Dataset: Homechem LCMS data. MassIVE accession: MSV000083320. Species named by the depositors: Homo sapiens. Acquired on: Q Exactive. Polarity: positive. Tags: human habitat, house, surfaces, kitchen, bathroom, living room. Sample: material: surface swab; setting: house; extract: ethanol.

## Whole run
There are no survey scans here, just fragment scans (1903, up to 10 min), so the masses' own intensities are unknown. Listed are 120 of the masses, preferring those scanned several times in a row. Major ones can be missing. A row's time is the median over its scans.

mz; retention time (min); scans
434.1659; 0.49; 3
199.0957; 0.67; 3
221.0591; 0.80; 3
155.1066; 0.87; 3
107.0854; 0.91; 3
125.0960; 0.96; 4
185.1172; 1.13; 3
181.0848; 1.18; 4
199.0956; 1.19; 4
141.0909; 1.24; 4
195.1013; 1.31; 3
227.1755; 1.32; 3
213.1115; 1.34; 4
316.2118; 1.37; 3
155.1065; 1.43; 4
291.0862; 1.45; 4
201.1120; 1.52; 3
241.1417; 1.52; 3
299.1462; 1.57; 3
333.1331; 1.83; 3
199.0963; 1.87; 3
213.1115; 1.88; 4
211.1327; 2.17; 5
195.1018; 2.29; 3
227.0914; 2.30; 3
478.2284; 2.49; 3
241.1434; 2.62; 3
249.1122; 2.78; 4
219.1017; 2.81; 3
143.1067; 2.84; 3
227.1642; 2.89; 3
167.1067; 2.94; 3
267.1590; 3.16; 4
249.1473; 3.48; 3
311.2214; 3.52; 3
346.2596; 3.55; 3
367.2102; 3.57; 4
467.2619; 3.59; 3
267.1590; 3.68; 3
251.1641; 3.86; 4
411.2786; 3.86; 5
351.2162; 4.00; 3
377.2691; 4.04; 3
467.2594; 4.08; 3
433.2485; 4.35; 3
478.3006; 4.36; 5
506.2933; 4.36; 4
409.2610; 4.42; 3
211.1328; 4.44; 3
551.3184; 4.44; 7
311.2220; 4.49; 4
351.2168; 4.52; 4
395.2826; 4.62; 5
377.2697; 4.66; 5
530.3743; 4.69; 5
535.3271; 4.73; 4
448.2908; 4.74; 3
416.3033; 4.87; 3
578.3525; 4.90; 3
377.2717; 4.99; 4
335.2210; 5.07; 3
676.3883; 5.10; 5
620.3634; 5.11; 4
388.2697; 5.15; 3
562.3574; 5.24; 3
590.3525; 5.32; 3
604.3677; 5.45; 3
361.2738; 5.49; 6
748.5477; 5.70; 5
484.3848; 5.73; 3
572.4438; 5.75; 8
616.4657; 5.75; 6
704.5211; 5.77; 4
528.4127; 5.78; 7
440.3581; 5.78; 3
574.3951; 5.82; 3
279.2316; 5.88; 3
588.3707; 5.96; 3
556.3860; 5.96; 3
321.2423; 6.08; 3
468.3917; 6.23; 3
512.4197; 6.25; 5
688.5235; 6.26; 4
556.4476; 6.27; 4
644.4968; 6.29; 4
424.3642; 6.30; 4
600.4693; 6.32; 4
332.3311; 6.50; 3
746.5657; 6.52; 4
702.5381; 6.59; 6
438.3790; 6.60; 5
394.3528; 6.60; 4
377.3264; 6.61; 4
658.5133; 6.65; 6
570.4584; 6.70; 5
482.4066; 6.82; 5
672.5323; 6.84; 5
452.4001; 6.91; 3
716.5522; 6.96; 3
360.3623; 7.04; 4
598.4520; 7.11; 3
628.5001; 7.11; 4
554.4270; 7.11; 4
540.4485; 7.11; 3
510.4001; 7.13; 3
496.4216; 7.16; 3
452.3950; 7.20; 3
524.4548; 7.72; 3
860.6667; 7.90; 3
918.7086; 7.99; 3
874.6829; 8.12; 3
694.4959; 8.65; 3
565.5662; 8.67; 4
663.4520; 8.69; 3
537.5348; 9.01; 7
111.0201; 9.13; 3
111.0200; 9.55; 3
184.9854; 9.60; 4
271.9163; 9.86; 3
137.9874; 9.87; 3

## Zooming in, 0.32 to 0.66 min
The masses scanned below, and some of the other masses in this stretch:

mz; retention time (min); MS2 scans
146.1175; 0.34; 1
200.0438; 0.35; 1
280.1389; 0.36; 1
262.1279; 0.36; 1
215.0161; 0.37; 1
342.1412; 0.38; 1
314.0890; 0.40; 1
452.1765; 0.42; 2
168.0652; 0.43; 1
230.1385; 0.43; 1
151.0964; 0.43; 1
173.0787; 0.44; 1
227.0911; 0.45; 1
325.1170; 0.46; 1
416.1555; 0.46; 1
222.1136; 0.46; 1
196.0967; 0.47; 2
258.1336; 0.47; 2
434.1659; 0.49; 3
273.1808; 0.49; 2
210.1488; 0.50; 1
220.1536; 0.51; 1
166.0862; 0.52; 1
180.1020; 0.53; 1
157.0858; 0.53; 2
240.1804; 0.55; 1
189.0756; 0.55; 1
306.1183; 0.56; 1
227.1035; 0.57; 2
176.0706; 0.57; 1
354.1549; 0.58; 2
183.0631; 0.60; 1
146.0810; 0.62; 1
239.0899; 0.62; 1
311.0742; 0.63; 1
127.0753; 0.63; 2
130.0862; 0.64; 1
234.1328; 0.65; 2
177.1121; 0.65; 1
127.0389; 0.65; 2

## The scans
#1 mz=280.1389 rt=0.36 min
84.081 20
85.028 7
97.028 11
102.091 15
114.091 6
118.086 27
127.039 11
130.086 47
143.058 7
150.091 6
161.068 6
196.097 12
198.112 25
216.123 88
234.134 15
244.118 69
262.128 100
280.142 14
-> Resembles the [M+H]+ spectrum of a known compound (CC(C)CC(NC(C=O)C(O)C(O)C(O)CO)C(=O)O, m/z 294.1547); the precursor differs by -CH2. That gives C11H21NO7 ([M+H]+). Treat the relationship as a lead only.
Assigned peaks:
85.028 C4H5O2+
97.028 C5H5O2+
114.091 C6H12NO+
118.086 C5H12NO2+
127.039 C6H7O3+
150.091 C9H12NO+
196.097 C10H14NO3+
198.112 C10H16NO3+
216.123 C10H18NO4+ loss of CH2O2 + H2O
234.134 C10H20NO5+ loss of CH2O2
244.118 C11H18NO5+ loss of 2 H2O
262.128 C11H20NO6+ loss of H2O
280.142 C11H22NO7+ precursor

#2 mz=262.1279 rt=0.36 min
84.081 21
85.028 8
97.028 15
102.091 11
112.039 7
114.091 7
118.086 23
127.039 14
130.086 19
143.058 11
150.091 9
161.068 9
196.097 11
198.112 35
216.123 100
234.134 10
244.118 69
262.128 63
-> Appears at about the same time as scan 1, and together they fit one molecule, C11H21NO7, as [M+H]+ there and [M+H-H2O]+ here. So this ion is probably C11H20NO6+.
Assigned peaks:
84.081 C5H10N+
85.028 C4H5O2+
97.028 C5H5O2+
102.091 C5H12NO+
112.039 C5H6NO2+
114.091 C6H12NO+
118.086 C5H12NO2+
127.039 C6H7O3+
130.086 C6H12NO2+
150.091 C9H12NO+
196.097 C10H14NO3+
198.112 C10H16NO3+ loss of CH2O2 + H2O
216.123 C10H18NO4+ loss of CH2O2
234.134 C10H20NO5+ loss of CO
244.118 C11H18NO5+ loss of H2O
262.128 C11H20NO6+ precursor

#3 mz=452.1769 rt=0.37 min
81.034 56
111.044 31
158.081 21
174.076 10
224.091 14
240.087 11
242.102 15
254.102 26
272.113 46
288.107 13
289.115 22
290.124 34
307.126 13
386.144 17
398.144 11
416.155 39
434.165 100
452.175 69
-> Best ion formula, uncertain: C18H30NO12+. (p = 0.76).
Assigned peaks:
81.034 C5H5O+
111.044 C6H7O2+
158.081 C7H12NO3+
174.076 C7H12NO4+
224.091 C11H14NO4+
240.087 C11H14NO5+
242.102 C11H16NO5+
254.102 C12H16NO5+
272.113 C12H18NO6+
288.107 C12H18NO7+
289.115 C12H19NO7+•
290.124 C12H20NO7+
386.144 C17H24NO9+
398.144 C18H24NO9+ loss of 3 H2O
416.155 C18H26NO10+ loss of 2 H2O
434.165 C18H28NO11+ loss of H2O
452.175 C18H30NO12+ precursor

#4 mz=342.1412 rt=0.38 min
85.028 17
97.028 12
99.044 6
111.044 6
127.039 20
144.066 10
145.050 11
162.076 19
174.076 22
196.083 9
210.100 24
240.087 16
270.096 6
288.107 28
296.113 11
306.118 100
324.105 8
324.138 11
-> Likely formula C12H23NO10 ([M+H]+, ion C12H24NO10+). (p = 0.94).
Assigned peaks:
85.028 C4H5O2+
97.028 C5H5O2+
99.044 C5H7O2+
111.044 C6H7O2+
127.039 C6H7O3+
144.066 C6H10NO3+
145.050 C6H9O4+
162.076 C6H12NO4+
174.076 C7H12NO4+
240.087 C11H14NO5+
270.096 C12H16NO6+
288.107 C12H18NO7+ loss of 3 H2O
306.118 C12H20NO8+ loss of 2 H2O

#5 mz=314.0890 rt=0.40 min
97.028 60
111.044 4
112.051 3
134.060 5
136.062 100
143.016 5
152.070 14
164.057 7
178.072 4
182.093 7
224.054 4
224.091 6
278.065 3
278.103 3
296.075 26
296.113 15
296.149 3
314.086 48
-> Best ion formula, uncertain: C14H12N5O4+. (p = 0.65).
Assigned peaks:
97.028 C5H5O2+
111.044 C6H7O2+
134.060 C8H8NO+
136.062 C5H6N5+
164.057 C6H6N5O+
178.072 C7H8N5O+
314.086 C14H12N5O4+ precursor

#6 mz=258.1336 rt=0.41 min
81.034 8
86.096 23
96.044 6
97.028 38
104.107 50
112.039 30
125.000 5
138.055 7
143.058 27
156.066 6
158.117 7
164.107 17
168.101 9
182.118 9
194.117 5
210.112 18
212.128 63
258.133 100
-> Ion formula C12H20NO5+; adduct and structure open. (p = 0.99). Likely class: Carboxylic acids and derivatives.
Assigned peaks:
81.034 C5H5O+
86.096 C5H12N+
96.044 C5H6NO+
97.028 C5H5O2+
104.107 C5H14NO+
112.039 C5H6NO2+
138.055 C7H8NO2+
156.066 C7H10NO3+
158.117 C8H16NO2+
164.107 C10H14NO+ loss of C2H6O4
168.101 C9H14NO2+ loss of C3H6O3
182.118 C10H16NO2+ loss of C2H4O3
194.117 C11H16NO2+ loss of CH2O2 + H2O
210.112 C11H16NO3+ loss of CH4O2
212.128 C11H18NO3+ loss of CH2O2
258.133 C12H20NO5+ precursor

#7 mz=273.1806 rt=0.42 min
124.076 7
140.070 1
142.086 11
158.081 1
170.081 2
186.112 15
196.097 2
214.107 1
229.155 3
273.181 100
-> Ion formula C13H25N2O4+; adduct and structure open. (p = 0.99).
Assigned peaks:
124.076 C7H10NO+
140.070 C7H10NO2+
142.086 C7H12NO2+
158.081 C7H12NO3+
170.081 C8H12NO3+
186.112 C9H16NO3+ loss of C4H9NO
196.097 C10H14NO3+
214.107 C10H16NO4+ loss of C3H9N
229.155 C11H21N2O3+ loss of C2H4O
273.181 C13H25N2O4+ precursor

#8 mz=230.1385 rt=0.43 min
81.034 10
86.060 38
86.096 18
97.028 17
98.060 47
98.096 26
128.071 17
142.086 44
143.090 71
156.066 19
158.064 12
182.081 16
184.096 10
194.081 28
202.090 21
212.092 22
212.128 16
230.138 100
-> Best ion formula, uncertain: C11H20NO4+. (p = 0.88).
Assigned peaks:
81.034 C5H5O+
86.060 C4H8NO+
86.096 C5H12N+
97.028 C5H5O2+
98.060 C5H8NO+
98.096 C6H12N+
128.071 C6H10NO2+
142.086 C7H12NO2+ loss of C4H8O2
156.066 C7H10NO3+ loss of C4H10O
182.081 C9H12NO3+
184.096 C9H14NO3+ loss of C2H6O
212.128 C11H18NO3+ loss of H2O
230.138 C11H20NO4+ precursor

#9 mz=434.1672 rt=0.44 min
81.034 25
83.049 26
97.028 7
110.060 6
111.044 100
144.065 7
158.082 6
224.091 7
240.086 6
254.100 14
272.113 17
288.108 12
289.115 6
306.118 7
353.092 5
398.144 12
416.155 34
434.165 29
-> Ion formula C18H28NO11+; adduct and structure open. (p = 0.99).
Assigned peaks:
81.034 C5H5O+
83.049 C5H7O+
97.028 C5H5O2+
110.060 C6H8NO+
111.044 C6H7O2+
144.065 C6H10NO3+
158.082 C7H12NO3+
224.091 C11H14NO4+
240.086 C11H14NO5+
272.113 C12H18NO6+
288.108 C12H18NO7+
306.118 C12H20NO8+
398.144 C18H24NO9+ loss of 2 H2O
416.155 C18H26NO10+ loss of H2O
434.165 C18H28NO11+ precursor

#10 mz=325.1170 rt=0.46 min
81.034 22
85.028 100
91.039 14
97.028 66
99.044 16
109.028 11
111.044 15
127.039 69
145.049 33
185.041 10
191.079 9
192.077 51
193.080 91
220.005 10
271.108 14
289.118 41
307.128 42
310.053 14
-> Low-mass fragments fit 111.044 C6H7O2+, 91.039 C3H7O3+, 85.028 C4H5O2+, 81.034 C5H5O+.

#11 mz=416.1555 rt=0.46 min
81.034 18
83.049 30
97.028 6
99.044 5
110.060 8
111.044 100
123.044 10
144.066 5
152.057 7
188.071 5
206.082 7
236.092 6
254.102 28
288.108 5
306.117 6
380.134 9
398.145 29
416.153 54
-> Best ion formula, uncertain: C18H26NO10+. (p = 0.88).
Assigned peaks:
81.034 C5H5O+
83.049 C5H7O+
97.028 C5H5O2+
99.044 C5H7O2+
110.060 C6H8NO+
111.044 C6H7O2+
123.044 C7H7O2+
144.066 C6H10NO3+
188.071 C11H10NO2+
206.082 C11H12NO3+
236.092 C12H14NO4+
254.102 C12H16NO5+
288.108 C12H18NO7+
306.117 C12H20NO8+
380.134 C18H22NO8+ loss of 2 H2O
398.145 C18H24NO9+ loss of H2O
416.153 C18H26NO10+ precursor

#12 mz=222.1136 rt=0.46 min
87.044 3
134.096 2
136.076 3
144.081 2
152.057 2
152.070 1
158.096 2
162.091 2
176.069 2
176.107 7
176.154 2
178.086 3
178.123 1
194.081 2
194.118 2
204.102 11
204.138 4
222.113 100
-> Likely formula C12H15NO3 ([M+H]+, ion C12H16NO3+). A better scan would help confirm this. (p = 0.70).
Assigned peaks:
87.044 C4H7O2+
134.096 C9H12N+ loss of C3H4O3
136.076 C8H10NO+ loss of C4H6O2
144.081 C10H10N+ loss of C2H6O3
152.070 C8H10NO2+ loss of C4H6O
158.096 C11H12N+ loss of CH2O2 + H2O
162.091 C10H12NO+ loss of C2H4O2
176.107 C11H14NO+ loss of CH2O2
178.086 C10H12NO2+ loss of C2H4O
178.123 C11H16NO+ loss of CO2
194.081 C10H12NO3+ loss of C2H4
194.118 C11H16NO2+ loss of CO
204.102 C12H14NO2+ loss of H2O
222.113 C12H16NO3+ precursor

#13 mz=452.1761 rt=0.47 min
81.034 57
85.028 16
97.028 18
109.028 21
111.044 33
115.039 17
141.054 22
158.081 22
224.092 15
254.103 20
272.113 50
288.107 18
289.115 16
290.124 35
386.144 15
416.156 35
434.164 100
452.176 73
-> Best ion formula, uncertain: C18H30NO12+. (p = 0.76).
Assigned peaks:
81.034 C5H5O+
85.028 C4H5O2+
97.028 C5H5O2+
109.028 C6H5O2+
111.044 C6H7O2+
115.039 C5H7O3+
141.054 C7H9O3+
158.081 C7H12NO3+
224.092 C11H14NO4+
254.103 C12H16NO5+
272.113 C12H18NO6+
288.107 C12H18NO7+
289.115 C12H19NO7+•
290.124 C12H20NO7+
386.144 C17H24NO9+
416.156 C18H26NO10+ loss of 2 H2O
434.164 C18H28NO11+ loss of H2O
452.176 C18H30NO12+ precursor

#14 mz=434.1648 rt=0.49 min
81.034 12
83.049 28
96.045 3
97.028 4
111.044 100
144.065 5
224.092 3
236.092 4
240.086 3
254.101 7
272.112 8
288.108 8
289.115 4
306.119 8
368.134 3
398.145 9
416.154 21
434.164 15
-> Ion formula C18H28NO11+; adduct and structure open. (p = 0.99).
Assigned peaks:
81.034 C5H5O+
83.049 C5H7O+
97.028 C5H5O2+
111.044 C6H7O2+
144.065 C6H10NO3+
254.101 C12H16NO5+
272.112 C12H18NO6+
288.108 C12H18NO7+
306.119 C12H20NO8+
398.145 C18H24NO9+ loss of 2 H2O
416.154 C18H26NO10+ loss of H2O
434.164 C18H28NO11+ precursor

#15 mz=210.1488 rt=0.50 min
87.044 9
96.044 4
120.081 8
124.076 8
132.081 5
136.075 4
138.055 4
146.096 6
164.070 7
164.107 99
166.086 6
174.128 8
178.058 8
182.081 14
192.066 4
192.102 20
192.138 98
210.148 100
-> Likely formula C12H19NO2 ([M+H]+, ion C12H20NO2+). (p = 0.73).
Assigned peaks:
87.044 C4H7O2+
96.044 C5H6NO+
120.081 C8H10N+ loss of C4H10O2
124.076 C7H10NO+ loss of C5H10O
132.081 C9H10N+
136.075 C8H10NO+ loss of C4H10O
146.096 C10H12N+
164.107 C10H14NO+ loss of C2H6O
166.086 C9H12NO2+ loss of C3H8
174.128 C12H16N+ loss of 2 H2O
192.138 C12H18NO+ loss of H2O
210.148 C12H20NO2+ precursor

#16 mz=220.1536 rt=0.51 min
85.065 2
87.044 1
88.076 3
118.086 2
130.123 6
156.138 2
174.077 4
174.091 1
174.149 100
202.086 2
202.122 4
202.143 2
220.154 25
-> Likely formula C10H21NO4 ([M+H]+, ion C10H22NO4+). (p = 1.00). Likely class: Carboxylic acids and derivatives.
Possible structures for C10H21NO4 [M+H]+ (probability):
CC(C)CC(C(=O)O)N(CCO)CCO (in silico), p=14%
CCC(C)C(C(=O)O)N(CCO)CCO (in silico), p=5%
something else, p=81%
Assigned peaks:
130.123 C7H16NO+ loss of C3H6O3
174.149 C9H20NO2+ loss of CH2O2
220.154 C10H22NO4+ precursor

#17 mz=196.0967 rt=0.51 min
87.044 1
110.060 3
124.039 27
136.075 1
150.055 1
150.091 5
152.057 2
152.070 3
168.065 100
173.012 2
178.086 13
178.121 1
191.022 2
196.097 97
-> Ion formula C10H14NO3+; adduct and structure open. (p = 1.00).
Assigned peaks:
124.039 C6H6NO2+ loss of C4H8O
150.091 C9H12NO+ loss of CH2O2
168.065 C8H10NO3+ loss of C2H4
178.086 C10H12NO2+ loss of H2O
196.097 C10H14NO3+ precursor

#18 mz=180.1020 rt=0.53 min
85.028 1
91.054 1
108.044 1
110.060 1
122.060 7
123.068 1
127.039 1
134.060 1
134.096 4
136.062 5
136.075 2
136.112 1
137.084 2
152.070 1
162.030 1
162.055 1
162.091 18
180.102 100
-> Ion formula C10H14NO2+; adduct and structure open. (p = 1.00).
Assigned peaks:
85.028 C4H5O2+ loss of C6H9N
91.054 C7H7+ loss of C3H7NO2
108.044 C6H6NO+ loss of C4H8O
110.060 C6H8NO+ loss of C4H6O
122.060 C7H8NO+ loss of C3H6O
134.060 C8H8NO+ loss of C2H6O
134.096 C9H12N+ loss of CH2O2
136.075 C8H10NO+ loss of C2H4O
136.112 C9H14N+ loss of CO2
137.084 C8H11NO+•
152.070 C8H10NO2+ loss of C2H4
162.091 C10H12NO+ loss of H2O
180.102 C10H14NO2+ precursor

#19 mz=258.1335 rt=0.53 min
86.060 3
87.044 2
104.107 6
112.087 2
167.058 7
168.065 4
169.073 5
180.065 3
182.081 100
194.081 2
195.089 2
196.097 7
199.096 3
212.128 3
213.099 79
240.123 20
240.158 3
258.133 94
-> Ion formula C12H20NO5+; adduct and structure open. (p = 0.98).
Assigned peaks:
104.107 C5H14NO+
168.065 C8H10NO3+ loss of C4H10O2
182.081 C9H12NO3+ loss of C3H8O2
196.097 C10H14NO3+ loss of C2H6O2
213.099 C10H15NO4+•
240.123 C12H18NO4+ loss of H2O
258.133 C12H20NO5+ precursor

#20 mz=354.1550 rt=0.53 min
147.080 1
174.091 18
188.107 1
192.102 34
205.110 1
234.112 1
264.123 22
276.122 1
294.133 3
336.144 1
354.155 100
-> Likely formula C17H23NO7 ([M+H]+, ion C17H24NO7+). (p = 0.72).
Assigned peaks:
174.091 C11H12NO+
192.102 C11H14NO2+
264.123 C14H18NO4+ loss of C3H6O3
294.133 C15H20NO5+ loss of C2H4O2
336.144 C17H22NO6+ loss of H2O
354.155 C17H24NO7+ precursor

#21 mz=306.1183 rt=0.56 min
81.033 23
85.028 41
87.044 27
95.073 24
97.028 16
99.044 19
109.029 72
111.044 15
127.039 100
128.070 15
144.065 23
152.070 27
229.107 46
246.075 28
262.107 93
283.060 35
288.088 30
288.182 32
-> Best ion formula, uncertain: C12H20NO8+. (p = 0.59).
Assigned peaks:
81.033 C5H5O+
85.028 C4H5O2+
87.044 C4H7O2+
97.028 C5H5O2+
99.044 C5H7O2+
109.029 C6H5O2+
111.044 C6H7O2+
127.039 C6H7O3+
128.070 C6H10NO2+
144.065 C6H10NO3+
152.070 C8H10NO2+
229.107 C11H17O5+ loss of CH3NO3

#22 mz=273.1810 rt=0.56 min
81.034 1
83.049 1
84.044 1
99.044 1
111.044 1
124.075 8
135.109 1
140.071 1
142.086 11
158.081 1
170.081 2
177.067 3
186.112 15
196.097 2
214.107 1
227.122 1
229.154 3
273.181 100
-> Ion formula C13H25N2O4+; adduct and structure open. (p = 0.99).
Assigned peaks:
81.034 C5H5O+
83.049 C5H7O+
84.044 C4H6NO+
99.044 C5H7O2+
111.044 C6H7O2+
124.075 C7H10NO+
140.071 C7H10NO2+
142.086 C7H12NO2+
158.081 C7H12NO3+
170.081 C8H12NO3+
186.112 C9H16NO3+ loss of C4H9NO
196.097 C10H14NO3+
214.107 C10H16NO4+ loss of C3H9N
229.154 C11H21N2O3+ loss of C2H4O
273.181 C13H25N2O4+ precursor

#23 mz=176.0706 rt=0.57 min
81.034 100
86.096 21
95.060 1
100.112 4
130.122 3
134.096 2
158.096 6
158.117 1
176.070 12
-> Best ion formula, uncertain: C10H10NO2+. (p = 0.77).
Assigned peaks:
81.034 C5H5O+ loss of C5H5NO
176.070 C10H10NO2+ precursor

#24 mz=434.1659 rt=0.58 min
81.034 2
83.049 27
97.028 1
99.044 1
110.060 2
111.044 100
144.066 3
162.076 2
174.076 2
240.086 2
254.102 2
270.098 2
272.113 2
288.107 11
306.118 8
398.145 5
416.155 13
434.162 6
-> Ion formula C18H28NO11+; adduct and structure open. (p = 0.99).
Assigned peaks:
83.049 C5H7O+
111.044 C6H7O2+
288.107 C12H18NO7+
306.118 C12H20NO8+
398.145 C18H24NO9+ loss of 2 H2O
416.155 C18H26NO10+ loss of H2O
434.162 C18H28NO11+ precursor

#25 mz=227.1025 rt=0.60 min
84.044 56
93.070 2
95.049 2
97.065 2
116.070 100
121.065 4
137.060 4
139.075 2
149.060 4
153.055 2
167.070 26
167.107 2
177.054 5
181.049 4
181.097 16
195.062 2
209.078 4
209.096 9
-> Likely formula C10H14N2O4 ([M+H]+, ion C10H15N2O4+). (p = 0.75). Likely class: Carboxylic acids and derivatives.
Assigned peaks:
84.044 C4H6NO+
116.070 C5H10NO2+
149.060 C9H9O2+ loss of CH6N2O2
167.070 C9H11O3+ loss of CH4N2O
181.097 C9H13N2O2+ loss of CH2O2

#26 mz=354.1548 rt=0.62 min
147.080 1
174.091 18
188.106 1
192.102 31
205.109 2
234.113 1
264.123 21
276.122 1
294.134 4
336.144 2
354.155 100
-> Likely formula C17H23NO7 ([M+H]+, ion C17H24NO7+). (p = 0.72).
Assigned peaks:
174.091 C11H12NO+
188.106 C12H14NO+
192.102 C11H14NO2+
264.123 C14H18NO4+ loss of C3H6O3
294.134 C15H20NO5+ loss of C2H4O2
336.144 C17H22NO6+ loss of H2O
354.155 C17H24NO7+ precursor

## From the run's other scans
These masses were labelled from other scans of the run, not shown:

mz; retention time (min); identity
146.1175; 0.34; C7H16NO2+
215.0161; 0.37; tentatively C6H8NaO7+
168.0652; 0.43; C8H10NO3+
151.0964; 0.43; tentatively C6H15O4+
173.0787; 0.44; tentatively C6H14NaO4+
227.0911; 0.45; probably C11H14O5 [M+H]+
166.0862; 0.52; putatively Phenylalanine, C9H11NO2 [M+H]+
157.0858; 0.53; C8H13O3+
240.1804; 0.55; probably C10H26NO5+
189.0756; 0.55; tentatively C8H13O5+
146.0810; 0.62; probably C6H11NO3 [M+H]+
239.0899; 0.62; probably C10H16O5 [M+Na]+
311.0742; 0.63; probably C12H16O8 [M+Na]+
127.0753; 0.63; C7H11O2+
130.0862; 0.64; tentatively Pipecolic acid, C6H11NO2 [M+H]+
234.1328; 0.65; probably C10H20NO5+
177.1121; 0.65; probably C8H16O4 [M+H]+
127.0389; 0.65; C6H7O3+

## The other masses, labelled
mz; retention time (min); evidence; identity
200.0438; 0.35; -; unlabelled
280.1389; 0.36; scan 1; probably C11H21NO7 [M+H]+
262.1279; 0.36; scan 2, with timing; probably [M+H-H2O]+ of the molecule that gives 280.1389 (C11H21NO7)
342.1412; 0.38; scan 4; probably C12H23NO10 [M+H]+
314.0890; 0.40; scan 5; tentatively C14H12N5O4+
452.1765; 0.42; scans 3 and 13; tentatively C18H30NO12+
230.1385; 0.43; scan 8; tentatively C11H20NO4+
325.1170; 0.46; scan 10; unlabelled
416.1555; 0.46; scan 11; tentatively C18H26NO10+
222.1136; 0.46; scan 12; probably C12H15NO3 [M+H]+
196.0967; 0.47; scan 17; C10H14NO3+
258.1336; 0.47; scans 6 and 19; C12H20NO5+
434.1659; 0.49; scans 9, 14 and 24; C18H28NO11+
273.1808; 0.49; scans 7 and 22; C13H25N2O4+
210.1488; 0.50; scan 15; probably C12H19NO2 [M+H]+
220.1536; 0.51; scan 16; probably C10H21NO4 [M+H]+
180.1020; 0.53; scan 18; C10H14NO2+
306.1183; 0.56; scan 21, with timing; probably [M+NH4]+ of the molecule that gives 311.0742 (C12H16O8)
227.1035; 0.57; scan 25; probably C10H14N2O4 [M+H]+
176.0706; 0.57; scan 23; tentatively C10H10NO2+
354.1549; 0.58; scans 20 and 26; probably C17H23NO7 [M+H]+
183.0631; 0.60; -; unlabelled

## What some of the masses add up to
- At 0.36 min, 2 masses probably come from one molecule, C11H21NO7: 280.1389 [M+H]+ and 262.1279 [M+H-H2O]+.
- At 0.63 min, 2 masses probably come from one molecule, C12H16O8: 311.0742 [M+Na]+ and 306.1183 [M+NH4]+.